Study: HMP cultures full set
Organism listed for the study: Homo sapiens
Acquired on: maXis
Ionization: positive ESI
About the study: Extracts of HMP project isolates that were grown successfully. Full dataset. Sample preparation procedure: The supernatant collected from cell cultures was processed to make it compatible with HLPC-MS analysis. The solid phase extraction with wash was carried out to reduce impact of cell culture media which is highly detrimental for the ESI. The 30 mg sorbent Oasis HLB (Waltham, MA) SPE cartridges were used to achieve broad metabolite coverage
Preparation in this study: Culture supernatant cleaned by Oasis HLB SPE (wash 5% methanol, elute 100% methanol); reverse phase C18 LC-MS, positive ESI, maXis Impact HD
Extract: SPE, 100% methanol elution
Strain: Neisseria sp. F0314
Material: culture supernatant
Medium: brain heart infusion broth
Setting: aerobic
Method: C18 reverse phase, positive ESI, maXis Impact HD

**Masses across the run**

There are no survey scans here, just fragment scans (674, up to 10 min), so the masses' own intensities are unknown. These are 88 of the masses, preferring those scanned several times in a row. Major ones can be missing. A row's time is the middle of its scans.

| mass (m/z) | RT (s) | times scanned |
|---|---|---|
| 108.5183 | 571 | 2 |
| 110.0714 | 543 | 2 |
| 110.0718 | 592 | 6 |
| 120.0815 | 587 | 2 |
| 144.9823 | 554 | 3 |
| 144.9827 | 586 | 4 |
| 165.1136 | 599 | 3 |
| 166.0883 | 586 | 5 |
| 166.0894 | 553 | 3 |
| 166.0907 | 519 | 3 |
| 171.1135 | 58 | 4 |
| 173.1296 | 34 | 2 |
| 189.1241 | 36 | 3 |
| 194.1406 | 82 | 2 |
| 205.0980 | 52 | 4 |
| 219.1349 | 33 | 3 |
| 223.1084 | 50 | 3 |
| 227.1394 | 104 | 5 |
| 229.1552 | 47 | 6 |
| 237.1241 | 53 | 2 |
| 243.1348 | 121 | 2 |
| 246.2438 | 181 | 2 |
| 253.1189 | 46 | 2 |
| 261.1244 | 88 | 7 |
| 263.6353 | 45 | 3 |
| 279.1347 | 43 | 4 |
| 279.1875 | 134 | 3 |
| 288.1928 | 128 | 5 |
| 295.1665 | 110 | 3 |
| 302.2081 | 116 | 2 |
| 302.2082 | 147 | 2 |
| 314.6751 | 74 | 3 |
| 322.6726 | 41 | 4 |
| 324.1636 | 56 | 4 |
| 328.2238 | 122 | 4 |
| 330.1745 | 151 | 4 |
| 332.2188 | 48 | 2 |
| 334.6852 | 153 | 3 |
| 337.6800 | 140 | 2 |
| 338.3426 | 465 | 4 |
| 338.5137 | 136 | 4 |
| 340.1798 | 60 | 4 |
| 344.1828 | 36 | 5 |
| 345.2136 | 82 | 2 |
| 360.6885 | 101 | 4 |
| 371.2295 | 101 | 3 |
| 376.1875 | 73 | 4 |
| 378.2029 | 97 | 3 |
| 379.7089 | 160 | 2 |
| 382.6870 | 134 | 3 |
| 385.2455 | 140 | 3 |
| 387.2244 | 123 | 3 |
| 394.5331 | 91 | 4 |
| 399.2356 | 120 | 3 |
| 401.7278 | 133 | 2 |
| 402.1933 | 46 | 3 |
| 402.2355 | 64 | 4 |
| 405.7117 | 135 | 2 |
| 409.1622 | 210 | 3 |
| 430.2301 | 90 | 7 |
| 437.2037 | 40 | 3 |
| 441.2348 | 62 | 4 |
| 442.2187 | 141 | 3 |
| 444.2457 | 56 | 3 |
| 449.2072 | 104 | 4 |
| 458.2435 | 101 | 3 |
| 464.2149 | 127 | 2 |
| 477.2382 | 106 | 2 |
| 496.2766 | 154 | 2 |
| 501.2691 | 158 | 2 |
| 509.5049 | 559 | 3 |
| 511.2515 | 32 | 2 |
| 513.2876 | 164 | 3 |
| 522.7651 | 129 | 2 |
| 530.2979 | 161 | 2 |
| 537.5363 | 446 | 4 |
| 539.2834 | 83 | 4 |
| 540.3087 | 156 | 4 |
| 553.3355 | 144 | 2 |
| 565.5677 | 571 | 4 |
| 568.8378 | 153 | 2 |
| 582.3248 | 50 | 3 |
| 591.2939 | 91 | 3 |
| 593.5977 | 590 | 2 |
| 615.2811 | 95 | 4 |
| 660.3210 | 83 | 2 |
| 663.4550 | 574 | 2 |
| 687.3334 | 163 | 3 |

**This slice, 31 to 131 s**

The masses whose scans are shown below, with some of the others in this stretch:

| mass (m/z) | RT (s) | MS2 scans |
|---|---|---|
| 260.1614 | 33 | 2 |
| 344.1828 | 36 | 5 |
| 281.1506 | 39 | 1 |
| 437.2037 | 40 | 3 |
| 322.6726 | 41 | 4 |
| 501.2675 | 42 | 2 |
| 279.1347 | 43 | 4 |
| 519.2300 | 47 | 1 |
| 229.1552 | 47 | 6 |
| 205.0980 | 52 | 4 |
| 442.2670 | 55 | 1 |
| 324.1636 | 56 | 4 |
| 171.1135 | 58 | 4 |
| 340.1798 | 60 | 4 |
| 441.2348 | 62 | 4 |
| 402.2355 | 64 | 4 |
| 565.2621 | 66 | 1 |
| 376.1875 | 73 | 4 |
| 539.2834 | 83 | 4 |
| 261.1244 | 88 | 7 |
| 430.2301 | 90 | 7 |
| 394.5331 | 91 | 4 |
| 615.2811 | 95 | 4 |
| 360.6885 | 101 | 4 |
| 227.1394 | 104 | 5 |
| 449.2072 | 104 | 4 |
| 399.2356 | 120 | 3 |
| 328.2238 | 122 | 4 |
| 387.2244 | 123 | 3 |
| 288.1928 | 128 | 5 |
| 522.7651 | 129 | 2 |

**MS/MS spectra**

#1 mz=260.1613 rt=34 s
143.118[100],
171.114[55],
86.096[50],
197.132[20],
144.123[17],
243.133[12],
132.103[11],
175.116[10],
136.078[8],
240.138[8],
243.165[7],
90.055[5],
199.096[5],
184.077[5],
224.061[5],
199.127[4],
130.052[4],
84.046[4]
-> Likely formula C11H21N3O4 ([M+H]+, ion C11H22N3O4+). Confidence 0.94.
Peak assignments: 86.096 C5H12N+ | 90.055 C3H8NO2+ | 143.118 C7H15N2O+ | 199.096 C10H15O4+ | 243.133 C11H19N2O4+
Ranked candidates for C11H21N3O4 [M+H]+: Gly-Ile-Ala, CCC(C)C(NC(=O)CN)C(=O)NC(C)C(=O)O 0.20 | Gly-Leu-Ala, CC(C)CC(NC(=O)CN)C(=O)NC(C)C(=O)O 0.11 | CCC(C)C(NC(=O)CN)C(=O)NCC(=O)OC 0.03 | other 0.66

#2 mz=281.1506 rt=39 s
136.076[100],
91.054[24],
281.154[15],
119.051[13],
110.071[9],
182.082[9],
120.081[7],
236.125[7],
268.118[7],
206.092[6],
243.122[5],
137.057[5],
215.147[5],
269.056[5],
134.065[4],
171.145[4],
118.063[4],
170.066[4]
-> Likely formula C14H20N2O4 ([M+H]+, ion C14H21N2O4+). Confidence 0.94. Likely class: Carboxylic acids and derivatives.
Peak assignments: 91.054 C7H7+ | 120.081 C8H10N+ | 136.076 C8H10NO+

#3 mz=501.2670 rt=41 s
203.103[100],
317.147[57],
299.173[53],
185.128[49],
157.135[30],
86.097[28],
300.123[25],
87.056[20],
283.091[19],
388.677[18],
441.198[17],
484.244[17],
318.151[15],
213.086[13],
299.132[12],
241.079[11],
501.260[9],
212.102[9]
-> Likely formula C21H36N6O8 ([M+H]+, ion C21H37N6O8+). Confidence 0.98. Likely class: Polypeptides.
Peak assignments: 86.097 C5H12N+ | 87.056 C3H7N2O+ | 185.128 C9H17N2O2+ | 212.102 C9H14N3O3+ | 213.086 C9H13N2O4+ | 283.091 C12H15N2O6+ | 299.173 C18H23N2O2+ | 441.198 C19H29N4O8+ | 501.260 C21H37N6O8+ precursor

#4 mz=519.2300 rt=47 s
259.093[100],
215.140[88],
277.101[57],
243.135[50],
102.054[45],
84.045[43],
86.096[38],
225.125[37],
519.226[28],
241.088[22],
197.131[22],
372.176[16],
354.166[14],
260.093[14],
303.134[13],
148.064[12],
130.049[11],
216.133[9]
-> Likely formula C21H34N4O11 ([M+H]+, ion C21H35N4O11+). Confidence 0.95.
Peak assignments: 84.045 C4H6NO+ | 86.096 C5H12N+ | 102.054 C4H8NO2+ | 130.049 C5H8NO3+ | 148.064 C8H8N2O+• | 197.131 C15H17+ | 215.140 C10H19N2O3+ | 216.133 C9H18N3O3+ | 243.135 C11H19N2O4+ | 259.093 C10H15N2O6+ | 260.093 C14H14NO4+ | 277.101 C10H17N2O7+ | 354.166 C16H24N3O6+ | 372.176 C16H26N3O7+ | 519.226 C21H35N4O11+ precursor
Ranked candidates for C21H34N4O11 [M+H]+: CC(C)CC(NC(=O)C(N)CCC(=O)O)C(=O)NC(CCC(=O)O)C(=O)NC(CCC(=O)O)C(=O)O (in silico) 0.15 | other 0.85

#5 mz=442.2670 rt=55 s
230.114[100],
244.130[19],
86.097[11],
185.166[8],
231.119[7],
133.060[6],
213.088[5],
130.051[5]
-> Likely formula C20H35N5O6 ([M+H]+, ion C20H36N5O6+). Confidence 0.94.
Peak assignments: 86.097 C5H12N+ | 133.060 C4H9N2O3+ | 185.166 C10H21N2O+ | 244.130 C10H18N3O4+
Ranked candidates for C20H35N5O6 [M+H]+: CCC(C)C(N)C(=O)NC(C(=O)N1CCCC1C(=O)NC(CC(N)=O)C(=O)O)C(C)C (in silico) 0.08 | CC(C)CC(N)C(=O)NC(C(=O)N1CCCC1C(=O)NC(CC(N)=O)C(=O)O)C(C)C (in silico) 0.04 | other 0.88

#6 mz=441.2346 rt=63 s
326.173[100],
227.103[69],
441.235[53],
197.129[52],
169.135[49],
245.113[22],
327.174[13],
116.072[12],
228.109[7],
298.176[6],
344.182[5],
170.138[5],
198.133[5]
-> Likely formula C20H32N4O7 ([M+H]+, ion C20H33N4O7+). Confidence 0.98. Likely class: Polypeptides.
Peak assignments: 197.129 C10H17N2O2+ | 227.103 C10H15N2O4+ | 245.113 C10H17N2O5+ | 298.176 C14H24N3O4+ | 344.182 C15H26N3O6+ | 441.235 C20H33N4O7+ precursor
Ranked candidates for C20H32N4O7 [M+H]+: CC(C)C(NC(=O)C1CCCN1)C(=O)NC(CCC(=O)O)C(=O)N1CCCC1C(=O)O (in silico) 0.22 | other 0.78

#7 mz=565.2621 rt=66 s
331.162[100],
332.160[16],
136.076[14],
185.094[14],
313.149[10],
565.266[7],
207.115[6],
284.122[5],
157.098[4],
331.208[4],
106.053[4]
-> Likely formula C25H36N6O9 ([M+H]+, ion C25H37N6O9+). Confidence 0.94. Likely class: Polypeptides.
Peak assignments: 136.076 C8H10NO+ | 157.098 C7H13N2O2+ | 207.115 C16H15+ | 284.122 C12H18N3O5+ | 332.160 C17H22N3O4+ | 565.266 C25H37N6O9+ precursor
Ranked candidates for C25H36N6O9 [M+H]+: CC(N)C(=O)NC(Cc1ccc(O)cc1)C(=O)N1CCCC1C(=O)NC(CO)C(=O)NCC(=O)NC(C)C(=O)O (in silico) 0.10 | CC(NC(=O)CNC(=O)C(CO)NC(=O)C1CCCN1C(=O)C(C)NC(=O)C(N)Cc1ccc(O)cc1)C(=O)O (in silico) 0.03 | other 0.87

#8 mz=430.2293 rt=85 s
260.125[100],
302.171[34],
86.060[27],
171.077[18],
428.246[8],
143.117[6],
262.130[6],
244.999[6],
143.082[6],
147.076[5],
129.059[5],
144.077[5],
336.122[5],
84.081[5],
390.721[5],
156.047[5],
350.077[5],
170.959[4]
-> Likely formula C18H31N5O7 ([M+H]+, ion C18H32N5O7+). Confidence 0.92. Likely class: Carboxylic acids and derivatives.
Peak assignments: 84.081 C5H10N+ | 86.060 C4H8NO+ | 143.082 C6H11N2O2+ | 143.117 C7H15N2O+ | 144.077 C5H10N3O2+ | 147.076 C5H11N2O3+ | 171.077 C10H9N3+•

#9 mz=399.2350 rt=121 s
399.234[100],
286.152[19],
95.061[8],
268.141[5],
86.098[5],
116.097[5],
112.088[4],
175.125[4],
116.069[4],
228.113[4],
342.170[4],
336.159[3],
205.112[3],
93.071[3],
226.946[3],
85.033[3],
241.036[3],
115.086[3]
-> Likely formula C17H30N6O5 ([M+H]+, ion C17H31N6O5+). A better scan would help confirm this. Confidence 0.72.
Peak assignments: 95.061 C5H7N2+ | 115.086 C5H11N2O+ | 116.069 C5H10NO2+ | 268.141 C11H18N5O3+ | 399.234 C17H31N6O5+ precursor

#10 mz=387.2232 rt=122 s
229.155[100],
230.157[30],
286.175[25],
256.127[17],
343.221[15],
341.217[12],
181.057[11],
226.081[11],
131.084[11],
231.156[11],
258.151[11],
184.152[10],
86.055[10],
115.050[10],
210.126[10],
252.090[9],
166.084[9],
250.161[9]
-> Likely formula C17H30N4O6 ([M+H]+, ion C17H31N4O6+). Confidence 0.80.
Peak assignments: 115.050 C4H7N2O2+ | 131.084 C10H11+ | 210.126 C15H16N+ | 226.081 C9H12N3O4+ | 229.155 C11H21N2O3+ | 256.127 C11H18N3O4+ | 286.175 C13H24N3O4+ | 341.217 C16H29N4O4+
Ranked candidates for C17H30N4O6 [M+H]+: CCC(C)C(NC(=O)C1CCCN1C(=O)CNC(=O)C(N)C(C)O)C(=O)O (in silico) 0.08 | CCC(C)C(NC(=O)C1CCCN1C(=O)C(CO)NC(=O)C(C)N)C(=O)O (in silico) 0.03 | other 0.89

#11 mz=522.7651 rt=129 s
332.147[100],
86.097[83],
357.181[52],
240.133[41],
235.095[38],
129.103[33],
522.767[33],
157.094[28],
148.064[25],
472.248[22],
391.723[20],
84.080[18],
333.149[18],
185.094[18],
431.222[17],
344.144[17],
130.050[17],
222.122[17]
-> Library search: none. No formula scored well. Low-mass fragments fit 130.050 C5H8NO3+, 129.103 C6H13N2O+, 86.097 C5H12N+, 84.080 C5H10N+.

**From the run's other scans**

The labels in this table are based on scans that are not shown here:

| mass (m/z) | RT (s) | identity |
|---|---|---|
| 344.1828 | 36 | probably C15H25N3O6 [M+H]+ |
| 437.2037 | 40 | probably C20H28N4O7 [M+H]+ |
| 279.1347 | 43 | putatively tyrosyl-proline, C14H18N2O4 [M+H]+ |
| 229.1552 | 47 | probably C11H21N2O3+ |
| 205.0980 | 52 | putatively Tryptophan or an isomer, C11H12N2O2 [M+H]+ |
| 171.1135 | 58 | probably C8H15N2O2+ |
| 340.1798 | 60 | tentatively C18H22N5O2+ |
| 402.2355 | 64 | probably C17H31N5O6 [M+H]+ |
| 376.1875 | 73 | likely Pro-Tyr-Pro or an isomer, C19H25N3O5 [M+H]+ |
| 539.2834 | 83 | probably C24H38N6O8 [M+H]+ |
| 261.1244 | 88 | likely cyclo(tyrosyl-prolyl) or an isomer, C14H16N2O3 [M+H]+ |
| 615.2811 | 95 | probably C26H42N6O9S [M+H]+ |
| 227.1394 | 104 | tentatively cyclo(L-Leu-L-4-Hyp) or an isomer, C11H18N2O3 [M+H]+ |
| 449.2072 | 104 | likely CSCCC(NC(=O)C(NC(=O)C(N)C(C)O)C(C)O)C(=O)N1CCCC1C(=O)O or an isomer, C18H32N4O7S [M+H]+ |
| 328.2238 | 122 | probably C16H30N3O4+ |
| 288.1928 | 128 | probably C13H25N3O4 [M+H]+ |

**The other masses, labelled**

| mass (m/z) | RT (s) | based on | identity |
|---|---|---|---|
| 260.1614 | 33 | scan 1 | probably C11H21N3O4 [M+H]+ |
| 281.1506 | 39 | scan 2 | probably C14H20N2O4 [M+H]+ |
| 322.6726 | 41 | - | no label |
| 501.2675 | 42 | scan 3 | probably C21H36N6O8 [M+H]+ |
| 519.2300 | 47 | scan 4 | probably C21H34N4O11 [M+H]+ |
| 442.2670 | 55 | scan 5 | probably C20H35N5O6 [M+H]+ |
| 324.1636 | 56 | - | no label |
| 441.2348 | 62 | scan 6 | probably C20H32N4O7 [M+H]+ |
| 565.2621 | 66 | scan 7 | probably C25H36N6O9 [M+H]+ |
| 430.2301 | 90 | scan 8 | probably C18H31N5O7 [M+H]+ |
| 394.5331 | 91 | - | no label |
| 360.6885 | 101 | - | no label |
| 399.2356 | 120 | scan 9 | probably C17H30N6O5 [M+H]+ |
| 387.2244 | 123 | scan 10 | probably C17H30N4O6 [M+H]+ |
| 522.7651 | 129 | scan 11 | no label |